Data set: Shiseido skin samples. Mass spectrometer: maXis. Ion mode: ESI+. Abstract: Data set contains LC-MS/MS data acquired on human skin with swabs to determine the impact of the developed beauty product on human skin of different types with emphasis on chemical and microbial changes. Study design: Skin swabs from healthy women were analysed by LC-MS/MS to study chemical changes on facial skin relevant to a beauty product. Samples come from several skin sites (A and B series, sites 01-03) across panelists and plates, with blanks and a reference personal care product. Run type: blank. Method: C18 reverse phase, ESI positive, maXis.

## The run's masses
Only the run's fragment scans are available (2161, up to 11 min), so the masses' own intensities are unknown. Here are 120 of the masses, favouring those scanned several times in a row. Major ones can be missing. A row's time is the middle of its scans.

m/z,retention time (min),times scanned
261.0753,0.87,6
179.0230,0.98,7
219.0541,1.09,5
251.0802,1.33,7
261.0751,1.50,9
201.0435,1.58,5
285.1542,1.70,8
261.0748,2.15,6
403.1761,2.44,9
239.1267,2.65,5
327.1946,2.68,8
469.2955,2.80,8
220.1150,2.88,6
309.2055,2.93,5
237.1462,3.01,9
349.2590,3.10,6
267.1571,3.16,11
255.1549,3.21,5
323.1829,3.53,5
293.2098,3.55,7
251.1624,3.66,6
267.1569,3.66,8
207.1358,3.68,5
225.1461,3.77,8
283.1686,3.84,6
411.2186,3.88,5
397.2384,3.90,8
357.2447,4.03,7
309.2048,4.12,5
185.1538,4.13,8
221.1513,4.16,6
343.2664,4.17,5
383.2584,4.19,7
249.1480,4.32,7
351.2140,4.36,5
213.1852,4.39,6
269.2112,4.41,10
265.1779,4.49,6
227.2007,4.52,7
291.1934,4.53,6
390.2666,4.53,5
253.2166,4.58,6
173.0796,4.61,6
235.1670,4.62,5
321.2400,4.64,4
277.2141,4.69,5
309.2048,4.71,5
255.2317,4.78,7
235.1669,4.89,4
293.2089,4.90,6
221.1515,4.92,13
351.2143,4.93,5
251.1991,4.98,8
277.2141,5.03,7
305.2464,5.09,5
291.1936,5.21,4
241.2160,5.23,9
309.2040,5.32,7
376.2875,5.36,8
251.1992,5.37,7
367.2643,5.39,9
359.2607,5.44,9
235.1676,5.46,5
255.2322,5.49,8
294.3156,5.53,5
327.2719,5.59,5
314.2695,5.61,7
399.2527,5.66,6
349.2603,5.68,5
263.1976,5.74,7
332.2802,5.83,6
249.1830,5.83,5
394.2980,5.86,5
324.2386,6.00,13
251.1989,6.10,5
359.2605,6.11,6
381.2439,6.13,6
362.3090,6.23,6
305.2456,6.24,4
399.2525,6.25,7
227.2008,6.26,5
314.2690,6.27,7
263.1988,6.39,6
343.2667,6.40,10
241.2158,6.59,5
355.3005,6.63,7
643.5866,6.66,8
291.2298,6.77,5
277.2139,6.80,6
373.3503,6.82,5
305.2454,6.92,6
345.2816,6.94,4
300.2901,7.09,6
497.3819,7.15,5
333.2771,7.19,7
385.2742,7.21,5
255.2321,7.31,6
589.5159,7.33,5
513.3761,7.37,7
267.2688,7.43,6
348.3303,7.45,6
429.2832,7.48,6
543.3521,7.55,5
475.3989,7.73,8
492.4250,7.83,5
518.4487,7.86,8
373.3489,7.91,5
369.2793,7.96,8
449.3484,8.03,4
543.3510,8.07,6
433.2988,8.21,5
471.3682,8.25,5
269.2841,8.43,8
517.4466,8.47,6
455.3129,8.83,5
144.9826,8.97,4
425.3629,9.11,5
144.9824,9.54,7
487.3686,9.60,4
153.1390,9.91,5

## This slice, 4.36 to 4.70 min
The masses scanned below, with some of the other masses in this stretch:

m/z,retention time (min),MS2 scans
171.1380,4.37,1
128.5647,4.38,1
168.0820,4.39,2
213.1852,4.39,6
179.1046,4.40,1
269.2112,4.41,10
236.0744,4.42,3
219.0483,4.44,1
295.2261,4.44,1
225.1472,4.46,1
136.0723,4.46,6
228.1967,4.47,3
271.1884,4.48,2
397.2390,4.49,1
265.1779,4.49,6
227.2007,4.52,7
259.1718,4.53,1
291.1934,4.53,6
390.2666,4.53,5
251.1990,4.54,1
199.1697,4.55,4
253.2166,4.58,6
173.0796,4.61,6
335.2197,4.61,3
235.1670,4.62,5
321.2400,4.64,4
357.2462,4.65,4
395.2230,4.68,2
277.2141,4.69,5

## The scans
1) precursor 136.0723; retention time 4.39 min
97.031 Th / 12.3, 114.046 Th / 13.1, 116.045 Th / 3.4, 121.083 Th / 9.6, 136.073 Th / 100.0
Best ion formula, uncertain: C6H11NNaO+. This ion alone may not settle the call.

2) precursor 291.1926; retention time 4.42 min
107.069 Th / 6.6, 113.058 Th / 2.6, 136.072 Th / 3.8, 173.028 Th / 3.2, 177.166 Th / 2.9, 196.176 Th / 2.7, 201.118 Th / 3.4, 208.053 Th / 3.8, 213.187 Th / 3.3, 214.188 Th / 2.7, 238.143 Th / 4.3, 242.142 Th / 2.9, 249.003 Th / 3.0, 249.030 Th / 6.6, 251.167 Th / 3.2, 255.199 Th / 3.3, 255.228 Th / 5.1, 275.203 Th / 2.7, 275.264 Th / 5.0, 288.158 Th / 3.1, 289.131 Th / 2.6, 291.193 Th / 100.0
Best ion formula, uncertain: C16H28NaO3+. This ion alone may not settle the call.

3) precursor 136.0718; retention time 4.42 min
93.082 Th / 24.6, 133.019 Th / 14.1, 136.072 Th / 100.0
Best ion formula, uncertain: C6H11NNaO+. This ion alone may not settle the call.

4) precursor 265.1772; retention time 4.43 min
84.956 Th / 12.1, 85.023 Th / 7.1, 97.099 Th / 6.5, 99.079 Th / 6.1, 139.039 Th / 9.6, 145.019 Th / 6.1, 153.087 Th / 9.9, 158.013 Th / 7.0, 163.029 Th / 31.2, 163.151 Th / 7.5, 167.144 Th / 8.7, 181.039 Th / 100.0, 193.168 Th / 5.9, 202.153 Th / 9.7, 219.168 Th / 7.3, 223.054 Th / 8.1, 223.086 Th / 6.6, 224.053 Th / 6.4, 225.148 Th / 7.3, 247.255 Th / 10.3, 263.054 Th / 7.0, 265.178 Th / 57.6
Best ion formula, uncertain: C14H26NaO3+. This ion alone may not settle the call. Much of the strong signal is not assigned to this ion.

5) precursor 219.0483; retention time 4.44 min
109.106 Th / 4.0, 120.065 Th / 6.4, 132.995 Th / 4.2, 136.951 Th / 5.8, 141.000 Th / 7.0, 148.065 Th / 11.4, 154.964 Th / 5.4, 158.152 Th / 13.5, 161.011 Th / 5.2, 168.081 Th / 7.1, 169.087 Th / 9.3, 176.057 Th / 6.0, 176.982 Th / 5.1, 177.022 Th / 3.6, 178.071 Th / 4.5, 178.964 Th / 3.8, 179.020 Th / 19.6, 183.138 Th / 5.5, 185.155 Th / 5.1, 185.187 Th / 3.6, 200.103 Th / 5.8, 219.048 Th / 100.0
Mass differences fit C6H6 to 141.000. No formula scored well. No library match.

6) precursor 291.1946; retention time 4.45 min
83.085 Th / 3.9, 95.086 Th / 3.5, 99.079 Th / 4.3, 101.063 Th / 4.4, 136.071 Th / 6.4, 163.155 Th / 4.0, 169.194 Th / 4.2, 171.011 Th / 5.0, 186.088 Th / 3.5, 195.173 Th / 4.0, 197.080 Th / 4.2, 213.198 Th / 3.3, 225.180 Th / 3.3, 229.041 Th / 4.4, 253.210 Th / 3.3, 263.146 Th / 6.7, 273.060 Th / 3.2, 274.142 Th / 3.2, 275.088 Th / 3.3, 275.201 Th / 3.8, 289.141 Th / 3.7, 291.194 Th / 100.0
Best ion formula, uncertain: C16H28NaO3+. This ion alone may not settle the call.

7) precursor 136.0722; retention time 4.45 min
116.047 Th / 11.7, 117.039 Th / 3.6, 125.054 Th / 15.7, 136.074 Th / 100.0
Best ion formula, uncertain: C6H11NNaO+. This ion alone may not settle the call.

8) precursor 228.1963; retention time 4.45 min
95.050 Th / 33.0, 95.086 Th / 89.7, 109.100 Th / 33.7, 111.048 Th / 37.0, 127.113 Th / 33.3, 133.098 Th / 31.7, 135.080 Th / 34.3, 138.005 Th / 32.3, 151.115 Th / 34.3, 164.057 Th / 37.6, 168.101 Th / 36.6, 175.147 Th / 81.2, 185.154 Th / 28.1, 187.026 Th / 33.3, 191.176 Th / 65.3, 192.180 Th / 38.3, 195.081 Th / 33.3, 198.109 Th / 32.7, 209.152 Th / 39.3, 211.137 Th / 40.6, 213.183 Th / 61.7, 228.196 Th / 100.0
Best ion formula, uncertain: C13H26NO2+.

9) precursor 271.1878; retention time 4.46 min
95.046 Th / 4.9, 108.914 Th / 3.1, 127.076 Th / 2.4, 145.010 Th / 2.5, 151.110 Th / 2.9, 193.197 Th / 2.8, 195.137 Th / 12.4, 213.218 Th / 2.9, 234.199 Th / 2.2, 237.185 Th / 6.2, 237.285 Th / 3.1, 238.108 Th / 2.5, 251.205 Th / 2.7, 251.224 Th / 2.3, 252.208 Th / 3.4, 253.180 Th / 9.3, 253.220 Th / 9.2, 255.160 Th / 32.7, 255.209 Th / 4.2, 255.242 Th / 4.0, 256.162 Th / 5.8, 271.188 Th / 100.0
Formula candidates: C15H27O4+, score 0.41. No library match.

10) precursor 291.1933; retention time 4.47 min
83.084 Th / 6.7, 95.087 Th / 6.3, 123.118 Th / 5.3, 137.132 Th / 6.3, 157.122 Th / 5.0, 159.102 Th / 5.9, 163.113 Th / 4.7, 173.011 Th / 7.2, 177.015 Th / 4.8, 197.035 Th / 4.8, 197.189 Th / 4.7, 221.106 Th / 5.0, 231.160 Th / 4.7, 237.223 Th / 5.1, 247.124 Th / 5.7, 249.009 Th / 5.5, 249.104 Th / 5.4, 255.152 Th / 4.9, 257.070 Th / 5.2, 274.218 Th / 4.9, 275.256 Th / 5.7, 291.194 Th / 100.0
Best ion formula, uncertain: C16H28NaO3+. This ion alone may not settle the call.

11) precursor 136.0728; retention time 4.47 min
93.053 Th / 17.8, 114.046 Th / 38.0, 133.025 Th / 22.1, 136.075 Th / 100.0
Ion formula C6H11NNaO+; adduct and structure open. This ion alone may not settle the call.

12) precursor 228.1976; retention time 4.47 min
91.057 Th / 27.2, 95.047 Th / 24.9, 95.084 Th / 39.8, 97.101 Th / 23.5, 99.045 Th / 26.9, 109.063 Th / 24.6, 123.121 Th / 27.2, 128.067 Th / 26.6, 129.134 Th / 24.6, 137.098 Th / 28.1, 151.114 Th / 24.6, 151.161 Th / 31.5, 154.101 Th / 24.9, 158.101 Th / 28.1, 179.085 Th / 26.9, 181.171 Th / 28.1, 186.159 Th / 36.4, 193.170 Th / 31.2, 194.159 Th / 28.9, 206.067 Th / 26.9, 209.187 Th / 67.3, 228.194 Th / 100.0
Best ion formula, uncertain: C13H26NO2+. This scan alone may not settle the call. Much of the strong signal is not assigned to this ion.

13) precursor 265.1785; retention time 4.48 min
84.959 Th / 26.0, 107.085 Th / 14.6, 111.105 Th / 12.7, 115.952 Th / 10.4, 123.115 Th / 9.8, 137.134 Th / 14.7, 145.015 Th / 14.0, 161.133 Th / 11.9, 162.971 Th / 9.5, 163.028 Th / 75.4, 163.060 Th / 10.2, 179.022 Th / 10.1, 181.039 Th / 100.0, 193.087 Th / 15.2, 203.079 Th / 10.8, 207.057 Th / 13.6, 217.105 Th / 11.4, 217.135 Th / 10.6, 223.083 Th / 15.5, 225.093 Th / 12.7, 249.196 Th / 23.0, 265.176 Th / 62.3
Best ion formula, uncertain: C14H26NaO3+. This ion alone may not settle the call. Much of the strong signal is not assigned to this ion.

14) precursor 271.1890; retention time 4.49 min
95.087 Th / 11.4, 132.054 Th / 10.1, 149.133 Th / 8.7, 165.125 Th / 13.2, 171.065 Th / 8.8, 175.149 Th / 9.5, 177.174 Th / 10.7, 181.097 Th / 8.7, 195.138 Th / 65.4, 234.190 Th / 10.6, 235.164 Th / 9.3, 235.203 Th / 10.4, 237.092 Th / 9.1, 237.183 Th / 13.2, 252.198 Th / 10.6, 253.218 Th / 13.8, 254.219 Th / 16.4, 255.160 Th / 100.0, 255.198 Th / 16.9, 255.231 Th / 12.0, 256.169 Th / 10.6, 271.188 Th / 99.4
Low-mass fragments fit 149.133 C11H17+, 95.087 C7H11+. Formula candidates: C15H27O4+, score 0.33. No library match.

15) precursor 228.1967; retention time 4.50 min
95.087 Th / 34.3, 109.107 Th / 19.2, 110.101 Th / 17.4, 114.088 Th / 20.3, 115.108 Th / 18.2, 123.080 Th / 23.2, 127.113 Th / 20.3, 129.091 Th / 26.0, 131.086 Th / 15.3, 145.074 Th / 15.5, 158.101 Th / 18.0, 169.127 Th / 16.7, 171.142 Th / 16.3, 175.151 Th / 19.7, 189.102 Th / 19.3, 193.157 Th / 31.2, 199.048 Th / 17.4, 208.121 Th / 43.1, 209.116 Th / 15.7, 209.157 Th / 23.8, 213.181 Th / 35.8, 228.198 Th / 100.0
Best ion formula, uncertain: C13H26NO2+.

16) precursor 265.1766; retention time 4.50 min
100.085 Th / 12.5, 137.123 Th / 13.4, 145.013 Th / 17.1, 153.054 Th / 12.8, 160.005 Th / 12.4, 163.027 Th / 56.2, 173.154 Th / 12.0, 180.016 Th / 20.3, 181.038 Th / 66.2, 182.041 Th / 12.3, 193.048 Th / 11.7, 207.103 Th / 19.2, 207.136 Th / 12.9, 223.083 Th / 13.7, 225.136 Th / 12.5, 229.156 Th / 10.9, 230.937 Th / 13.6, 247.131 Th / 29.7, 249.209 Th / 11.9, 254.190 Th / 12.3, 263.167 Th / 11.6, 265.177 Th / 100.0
Best ion formula, uncertain: C14H26NaO3+. This ion alone may not settle the call. Much of the strong signal is not assigned to this ion.

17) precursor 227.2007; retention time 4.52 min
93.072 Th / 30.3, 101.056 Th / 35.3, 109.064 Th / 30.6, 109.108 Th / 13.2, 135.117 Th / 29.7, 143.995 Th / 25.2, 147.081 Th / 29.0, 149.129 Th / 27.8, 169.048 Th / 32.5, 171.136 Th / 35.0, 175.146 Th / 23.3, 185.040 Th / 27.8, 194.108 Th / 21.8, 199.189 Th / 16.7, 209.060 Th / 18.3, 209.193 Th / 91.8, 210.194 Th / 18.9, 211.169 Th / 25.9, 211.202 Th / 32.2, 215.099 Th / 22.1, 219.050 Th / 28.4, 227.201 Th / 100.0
Best ion formula, uncertain: C14H27O2+. This scan alone may not settle the call. Much of the strong signal is not assigned to this ion.

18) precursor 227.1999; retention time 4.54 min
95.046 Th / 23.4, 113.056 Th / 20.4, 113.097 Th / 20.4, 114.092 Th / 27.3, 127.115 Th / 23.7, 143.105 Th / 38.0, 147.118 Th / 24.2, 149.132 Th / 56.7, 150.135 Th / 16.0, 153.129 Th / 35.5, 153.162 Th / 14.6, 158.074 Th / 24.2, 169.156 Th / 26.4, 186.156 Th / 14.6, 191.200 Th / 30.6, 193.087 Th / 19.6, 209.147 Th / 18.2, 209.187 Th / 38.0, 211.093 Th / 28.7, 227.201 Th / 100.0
Best ion formula, uncertain: C14H27O2+. This scan alone may not settle the call.

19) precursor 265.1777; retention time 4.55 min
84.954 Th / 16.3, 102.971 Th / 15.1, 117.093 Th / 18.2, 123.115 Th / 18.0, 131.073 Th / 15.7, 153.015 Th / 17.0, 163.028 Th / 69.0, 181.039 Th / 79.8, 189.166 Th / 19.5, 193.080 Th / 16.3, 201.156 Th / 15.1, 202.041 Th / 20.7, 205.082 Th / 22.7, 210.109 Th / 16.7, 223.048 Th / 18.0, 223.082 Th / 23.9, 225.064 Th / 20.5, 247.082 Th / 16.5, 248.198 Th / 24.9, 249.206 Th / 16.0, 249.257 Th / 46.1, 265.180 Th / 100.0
Low-mass fragments fit 117.093 C6H13O2+. No formula scored well. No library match.

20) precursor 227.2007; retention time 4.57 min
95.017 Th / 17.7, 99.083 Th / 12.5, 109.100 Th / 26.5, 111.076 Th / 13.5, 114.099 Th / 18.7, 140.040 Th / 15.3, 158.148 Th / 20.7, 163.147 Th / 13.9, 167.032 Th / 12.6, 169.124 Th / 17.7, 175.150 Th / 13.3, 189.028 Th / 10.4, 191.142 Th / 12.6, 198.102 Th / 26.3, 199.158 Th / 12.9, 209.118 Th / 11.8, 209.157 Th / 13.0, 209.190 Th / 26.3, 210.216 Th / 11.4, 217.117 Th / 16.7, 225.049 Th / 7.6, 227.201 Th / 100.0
Best ion formula, uncertain: C14H27O2+. Much of the strong signal is not assigned to this ion.

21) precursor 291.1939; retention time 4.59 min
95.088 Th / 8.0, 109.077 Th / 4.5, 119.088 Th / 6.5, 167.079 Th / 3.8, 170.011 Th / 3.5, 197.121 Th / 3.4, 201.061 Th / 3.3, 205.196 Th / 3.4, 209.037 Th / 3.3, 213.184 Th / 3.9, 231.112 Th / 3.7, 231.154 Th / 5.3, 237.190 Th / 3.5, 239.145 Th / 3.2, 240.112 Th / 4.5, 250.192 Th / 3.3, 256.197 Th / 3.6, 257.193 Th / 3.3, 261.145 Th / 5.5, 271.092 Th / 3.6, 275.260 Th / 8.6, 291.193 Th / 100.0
Best ion formula, uncertain: C16H28NaO3+. This ion alone may not settle the call.

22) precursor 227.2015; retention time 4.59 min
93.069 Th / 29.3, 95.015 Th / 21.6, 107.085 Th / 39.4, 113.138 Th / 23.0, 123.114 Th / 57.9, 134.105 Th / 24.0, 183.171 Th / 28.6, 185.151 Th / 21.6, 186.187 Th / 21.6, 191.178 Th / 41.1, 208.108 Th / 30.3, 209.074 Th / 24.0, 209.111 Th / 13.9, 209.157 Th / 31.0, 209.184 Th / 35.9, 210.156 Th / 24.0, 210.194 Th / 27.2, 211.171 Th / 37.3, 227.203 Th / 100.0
Best ion formula, uncertain: C14H27O2+. This scan alone may not settle the call. Much of the strong signal is not assigned to this ion.

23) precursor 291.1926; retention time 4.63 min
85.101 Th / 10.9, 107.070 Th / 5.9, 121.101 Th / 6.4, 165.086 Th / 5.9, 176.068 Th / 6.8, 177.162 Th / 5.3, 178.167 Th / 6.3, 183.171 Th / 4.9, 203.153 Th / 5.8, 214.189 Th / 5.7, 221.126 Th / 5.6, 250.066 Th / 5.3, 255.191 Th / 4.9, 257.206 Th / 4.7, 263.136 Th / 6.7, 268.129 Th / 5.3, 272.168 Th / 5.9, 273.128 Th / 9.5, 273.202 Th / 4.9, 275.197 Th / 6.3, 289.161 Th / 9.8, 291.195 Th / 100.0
Mass differences fit H2S to 257.206. Low-mass fragments fit 107.070 C4H11O3+, 85.101 C6H13+. No formula scored well. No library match.

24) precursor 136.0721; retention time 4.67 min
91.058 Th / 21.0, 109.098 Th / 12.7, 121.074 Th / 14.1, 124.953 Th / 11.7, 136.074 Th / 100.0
Best ion formula, uncertain: C6H11NNaO+. This ion alone may not settle the call.

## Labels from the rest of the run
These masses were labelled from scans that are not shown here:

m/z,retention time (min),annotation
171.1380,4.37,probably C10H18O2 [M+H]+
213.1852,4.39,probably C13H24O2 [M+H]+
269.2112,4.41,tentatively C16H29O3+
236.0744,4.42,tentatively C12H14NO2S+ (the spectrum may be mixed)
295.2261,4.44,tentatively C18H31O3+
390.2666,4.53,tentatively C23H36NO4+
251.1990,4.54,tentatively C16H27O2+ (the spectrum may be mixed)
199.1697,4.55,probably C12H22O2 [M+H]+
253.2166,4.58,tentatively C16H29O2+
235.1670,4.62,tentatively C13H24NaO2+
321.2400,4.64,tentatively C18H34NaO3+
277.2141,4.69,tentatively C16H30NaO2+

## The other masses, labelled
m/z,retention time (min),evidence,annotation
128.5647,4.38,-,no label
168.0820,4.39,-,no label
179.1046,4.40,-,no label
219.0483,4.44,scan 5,no label
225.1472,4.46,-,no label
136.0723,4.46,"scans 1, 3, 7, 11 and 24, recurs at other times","tentatively C6H11NNaO+ (perhaps background, or a peak's tail)"
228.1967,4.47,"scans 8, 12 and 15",tentatively C13H26NO2+
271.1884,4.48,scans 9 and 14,no label
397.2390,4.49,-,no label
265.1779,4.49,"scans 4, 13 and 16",tentatively C14H26NaO3+ (the spectrum may be mixed)
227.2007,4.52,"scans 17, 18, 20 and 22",tentatively C14H27O2+ (the spectrum may be mixed)
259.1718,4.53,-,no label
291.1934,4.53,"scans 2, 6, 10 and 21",tentatively C16H28NaO3+
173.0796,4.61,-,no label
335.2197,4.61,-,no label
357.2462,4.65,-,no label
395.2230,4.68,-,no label